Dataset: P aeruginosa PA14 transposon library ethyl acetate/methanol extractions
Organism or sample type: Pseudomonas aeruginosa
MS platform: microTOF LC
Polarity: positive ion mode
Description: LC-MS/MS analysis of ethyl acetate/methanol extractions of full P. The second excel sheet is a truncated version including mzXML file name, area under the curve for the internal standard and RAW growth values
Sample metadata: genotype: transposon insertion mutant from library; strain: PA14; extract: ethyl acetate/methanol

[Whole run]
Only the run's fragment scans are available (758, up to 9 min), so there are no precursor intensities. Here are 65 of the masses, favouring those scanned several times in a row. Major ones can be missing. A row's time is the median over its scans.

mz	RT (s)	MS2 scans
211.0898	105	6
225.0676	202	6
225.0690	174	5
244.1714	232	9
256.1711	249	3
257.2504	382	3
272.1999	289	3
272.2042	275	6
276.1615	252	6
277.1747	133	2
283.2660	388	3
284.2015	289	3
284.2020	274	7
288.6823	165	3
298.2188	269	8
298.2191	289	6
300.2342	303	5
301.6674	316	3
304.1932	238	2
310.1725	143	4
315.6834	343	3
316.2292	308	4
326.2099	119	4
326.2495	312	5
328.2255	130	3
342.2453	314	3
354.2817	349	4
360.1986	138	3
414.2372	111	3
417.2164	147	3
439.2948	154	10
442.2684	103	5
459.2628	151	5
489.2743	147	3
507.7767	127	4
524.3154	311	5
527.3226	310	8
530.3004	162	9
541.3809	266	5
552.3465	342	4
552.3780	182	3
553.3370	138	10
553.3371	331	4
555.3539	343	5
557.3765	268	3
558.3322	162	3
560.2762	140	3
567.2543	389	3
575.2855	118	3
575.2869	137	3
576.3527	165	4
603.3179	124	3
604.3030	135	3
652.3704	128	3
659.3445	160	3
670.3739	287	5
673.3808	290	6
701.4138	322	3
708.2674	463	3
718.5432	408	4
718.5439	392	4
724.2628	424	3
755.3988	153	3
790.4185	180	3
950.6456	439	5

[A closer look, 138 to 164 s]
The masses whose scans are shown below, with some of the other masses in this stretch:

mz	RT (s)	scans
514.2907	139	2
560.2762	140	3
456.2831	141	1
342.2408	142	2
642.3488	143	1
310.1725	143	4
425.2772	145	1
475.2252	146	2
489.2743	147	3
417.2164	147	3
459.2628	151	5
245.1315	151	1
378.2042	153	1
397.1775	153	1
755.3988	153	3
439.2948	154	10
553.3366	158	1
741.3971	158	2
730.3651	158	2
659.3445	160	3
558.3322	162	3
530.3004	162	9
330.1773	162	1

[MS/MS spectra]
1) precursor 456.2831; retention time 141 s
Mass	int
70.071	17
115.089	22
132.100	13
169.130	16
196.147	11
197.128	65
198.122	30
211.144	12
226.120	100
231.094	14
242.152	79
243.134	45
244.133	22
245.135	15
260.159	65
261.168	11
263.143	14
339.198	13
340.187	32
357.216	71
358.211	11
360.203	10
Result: Tentative composition C21H38N5O6+. This scan alone may not settle the call.

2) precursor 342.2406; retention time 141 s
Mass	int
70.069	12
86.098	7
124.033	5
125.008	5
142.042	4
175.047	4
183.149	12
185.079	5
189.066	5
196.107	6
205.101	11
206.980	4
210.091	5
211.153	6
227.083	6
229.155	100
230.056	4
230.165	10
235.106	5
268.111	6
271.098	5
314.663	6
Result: Peaks explained: 230.165 C14H20N3+, 229.155 C11H21N2O3+, 196.107 C9H14N3O2+, 183.149 C10H19N2O+. [M+H]+ of C17H31N3O4; a weak lead is diprotin A, CCC(C)C(N)C(=O)N1CCCC1C(=O)NC(C(=O)O)C(C)CC or something close to it.
Candidates for C17H31N3O4 [M+H]+, with the chance of each:
  diprotin A, CCC(C)C(N)C(=O)N1CCCC1C(=O)NC(C(=O)O)C(C)CC: 35%
  Leu-Pro-Ile, CCC(C)C(NC(=O)C1CCCN1C(=O)C(N)CC(C)C)C(=O)O: 5%
  Ile-Pro-Leu, CCC(C)C(N)C(=O)N1CCCC1C(=O)NC(CC(C)C)C(=O)O: 4%
  other: 56%

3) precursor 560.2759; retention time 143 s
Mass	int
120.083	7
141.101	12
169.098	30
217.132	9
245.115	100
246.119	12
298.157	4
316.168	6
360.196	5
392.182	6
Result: Fragments: 217.132 C13H17N2O+, 169.098 C8H13N2O2+, 141.101 C7H13N2O+. [M+H]+ of C27H37N5O8; probably CC(N)C(=O)N1CCCC1C(=O)NC(Cc1ccccc1)C(=O)N1CCCC1C(=O)NC(CCC(=O)O)C(=O)O or a near isomer.

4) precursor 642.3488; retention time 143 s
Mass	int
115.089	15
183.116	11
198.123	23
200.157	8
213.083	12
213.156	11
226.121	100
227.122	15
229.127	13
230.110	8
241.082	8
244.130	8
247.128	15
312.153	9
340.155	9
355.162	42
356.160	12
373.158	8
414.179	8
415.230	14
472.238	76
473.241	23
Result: Tentative composition C28H48N7O10+. This scan alone may not settle the call.

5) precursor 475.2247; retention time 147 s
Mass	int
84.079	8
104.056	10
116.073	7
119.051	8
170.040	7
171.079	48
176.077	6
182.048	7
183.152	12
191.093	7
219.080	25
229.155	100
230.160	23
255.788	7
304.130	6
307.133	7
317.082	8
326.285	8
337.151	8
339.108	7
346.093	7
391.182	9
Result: Ion C20H35N4O7S+, likely [M+H]+ of C20H34N4O7S; structure open. This scan alone may not settle the call.

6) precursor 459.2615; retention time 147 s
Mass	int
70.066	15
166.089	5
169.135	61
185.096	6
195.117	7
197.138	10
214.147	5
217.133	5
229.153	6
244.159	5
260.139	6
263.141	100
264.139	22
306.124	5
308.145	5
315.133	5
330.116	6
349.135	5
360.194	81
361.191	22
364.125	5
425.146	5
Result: Ion C24H35N4O5+, likely [M+H]+ of C24H34N4O5; structure open.
Candidates for C24H34N4O5 [M+H]+, with the chance of each:
  CC(C)C(N)C(=O)N1CCCC1C(=O)N1CCCC1C(=O)NC(Cc1ccccc1)C(=O)O (in silico): 11%
  other: 89%

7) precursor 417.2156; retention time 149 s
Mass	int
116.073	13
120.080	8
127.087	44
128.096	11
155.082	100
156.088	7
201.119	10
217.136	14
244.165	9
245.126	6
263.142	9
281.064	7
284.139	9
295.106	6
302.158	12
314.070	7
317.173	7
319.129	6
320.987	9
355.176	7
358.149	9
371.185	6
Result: Tentative composition C21H29N4O5+. This scan alone may not settle the call.
Candidates for C21H28N4O5 [M+H]+, with the chance of each:
  NC(Cc1ccccc1)C(=O)N1CCCC1C(=O)NCC(=O)N1CCCC1C(=O)O: 11%
  NCC(=O)N1CCCC1C(=O)NC(Cc1ccccc1)C(=O)N1CCCC1C(=O)O (in silico): 4%
  other: 85%

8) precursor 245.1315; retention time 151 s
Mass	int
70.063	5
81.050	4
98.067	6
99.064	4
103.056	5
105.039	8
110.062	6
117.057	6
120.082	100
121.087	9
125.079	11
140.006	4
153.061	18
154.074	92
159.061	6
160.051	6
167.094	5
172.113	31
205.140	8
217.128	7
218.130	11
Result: Tentative composition C14H17N2O2+. This scan alone may not settle the call.
Candidates for C14H16N2O2 [M+H]+, with the chance of each:
  cyclo(L-Phe-D-Pro), O=C1NC(Cc2ccccc2)C(=O)N2CCCC12: 18%
  other: 82%

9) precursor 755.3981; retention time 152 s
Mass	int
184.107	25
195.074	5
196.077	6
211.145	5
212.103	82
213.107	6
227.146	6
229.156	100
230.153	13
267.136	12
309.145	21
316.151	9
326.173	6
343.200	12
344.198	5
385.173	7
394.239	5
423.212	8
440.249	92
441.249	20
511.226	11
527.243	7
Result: Ion C33H55N8O12+, likely [M+H]+ of C33H54N8O12; structure open.

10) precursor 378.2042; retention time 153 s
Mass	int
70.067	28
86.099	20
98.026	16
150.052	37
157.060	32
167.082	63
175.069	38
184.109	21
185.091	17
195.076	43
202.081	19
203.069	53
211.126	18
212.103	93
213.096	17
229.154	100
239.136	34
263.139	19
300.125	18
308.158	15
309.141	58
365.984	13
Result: Tentative composition C19H28N3O5+. This scan alone may not settle the call.

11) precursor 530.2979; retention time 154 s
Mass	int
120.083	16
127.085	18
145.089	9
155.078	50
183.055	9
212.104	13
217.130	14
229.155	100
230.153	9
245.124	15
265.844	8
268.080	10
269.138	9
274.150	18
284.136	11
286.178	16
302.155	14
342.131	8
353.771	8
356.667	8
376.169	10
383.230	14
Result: [M+H]+ of C27H39N5O6; a weak lead is CCC(C)C(NC(=O)C1CCCN1C(=O)CNC(=O)C1CCCN1C(=O)C(N)Cc1ccccc1)C(=O)O or something close to it. Likely class: Polypeptides. This scan alone may not settle the call.
Candidates for C27H39N5O6 [M+H]+, with the chance of each:
  CCC(C)C(NC(=O)C1CCCN1C(=O)CNC(=O)C1CCCN1C(=O)C(N)Cc1ccccc1)C(=O)O: 29%
  CC(C)CC(NC(=O)C1CCCN1C(=O)CNC(=O)C1CCCN1C(=O)C(N)Cc1ccccc1)C(=O)O (in silico): 7%
  CCC(C)C(NC(=O)C1CCCN1C(=O)C(Cc1ccccc1)NC(=O)C1CCCN1C(=O)CN)C(=O)O: 3%
  other: 61%

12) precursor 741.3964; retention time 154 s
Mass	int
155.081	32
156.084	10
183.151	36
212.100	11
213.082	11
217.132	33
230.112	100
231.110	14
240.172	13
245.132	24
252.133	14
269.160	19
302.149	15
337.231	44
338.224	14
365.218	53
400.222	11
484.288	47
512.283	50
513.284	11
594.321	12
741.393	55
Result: Assigned product ions: 183.151 C10H19N2O+, 155.081 C7H11N2O2+. [M+H]+ of C36H52N8O9; a weak lead is CCC(C)C(NC(=O)C1CCCN1C(=O)CNC(=O)C1CCCN1C(=O)C(N)Cc1ccccc1)C(=O)N1CCCC1C(=O)NC(CC(N)=O)C(=O)O or something close to it.

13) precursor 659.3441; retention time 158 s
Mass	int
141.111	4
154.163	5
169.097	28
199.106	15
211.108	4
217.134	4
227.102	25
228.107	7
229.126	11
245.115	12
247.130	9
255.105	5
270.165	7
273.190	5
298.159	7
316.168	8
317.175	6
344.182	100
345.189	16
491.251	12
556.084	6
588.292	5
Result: Tentative composition C32H47N6O9+. This scan alone may not settle the call.
Candidates for C32H46N6O9 [M+H]+, with the chance of each:
  CC(N)C(=O)N1CCCC1C(=O)NC(Cc1ccccc1)C(=O)N1CCCC1C(=O)NC(CCC(=O)O)C(=O)NC(C(=O)O)C(C)C (in silico): 15%
  other: 85%

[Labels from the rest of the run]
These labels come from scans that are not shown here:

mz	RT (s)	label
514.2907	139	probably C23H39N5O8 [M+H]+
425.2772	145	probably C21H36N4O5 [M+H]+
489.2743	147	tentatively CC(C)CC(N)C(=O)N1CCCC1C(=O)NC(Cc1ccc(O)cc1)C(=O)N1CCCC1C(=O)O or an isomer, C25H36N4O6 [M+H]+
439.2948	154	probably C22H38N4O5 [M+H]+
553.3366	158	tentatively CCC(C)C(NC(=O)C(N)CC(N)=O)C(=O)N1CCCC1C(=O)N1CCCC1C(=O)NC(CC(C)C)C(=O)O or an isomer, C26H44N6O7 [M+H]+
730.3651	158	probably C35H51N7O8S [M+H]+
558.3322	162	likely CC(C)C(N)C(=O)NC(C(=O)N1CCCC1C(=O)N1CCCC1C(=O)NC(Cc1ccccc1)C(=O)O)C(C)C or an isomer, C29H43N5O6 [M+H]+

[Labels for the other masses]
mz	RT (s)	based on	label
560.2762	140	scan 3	likely CC(N)C(=O)N1CCCC1C(=O)NC(Cc1ccccc1)C(=O)N1CCCC1C(=O)NC(CCC(=O)O)C(=O)O or an isomer, C27H37N5O8 [M+H]+
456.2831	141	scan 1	tentatively C21H38N5O6+
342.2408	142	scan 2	tentatively diprotin A or an isomer, C17H31N3O4 [M+H]+
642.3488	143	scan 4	tentatively C28H48N7O10+
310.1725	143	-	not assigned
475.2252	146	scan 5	probably C20H34N4O7S [M+H]+
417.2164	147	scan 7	tentatively C21H29N4O5+
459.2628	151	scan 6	probably C24H34N4O5 [M+H]+
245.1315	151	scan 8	tentatively C14H17N2O2+
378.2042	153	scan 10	tentatively C19H28N3O5+
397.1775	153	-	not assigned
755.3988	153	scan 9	probably C33H54N8O12 [M+H]+
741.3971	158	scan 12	tentatively CCC(C)C(NC(=O)C1CCCN1C(=O)CNC(=O)C1CCCN1C(=O)C(N)Cc1ccccc1)C(=O)N1CCCC1C(=O)NC(CC(N)=O)C(=O)O or an isomer, C36H52N8O9 [M+H]+
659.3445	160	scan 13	tentatively C32H47N6O9+
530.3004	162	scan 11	tentatively CCC(C)C(NC(=O)C1CCCN1C(=O)CNC(=O)C1CCCN1C(=O)C(N)Cc1ccccc1)C(=O)O or an isomer, C27H39N5O6 [M+H]+
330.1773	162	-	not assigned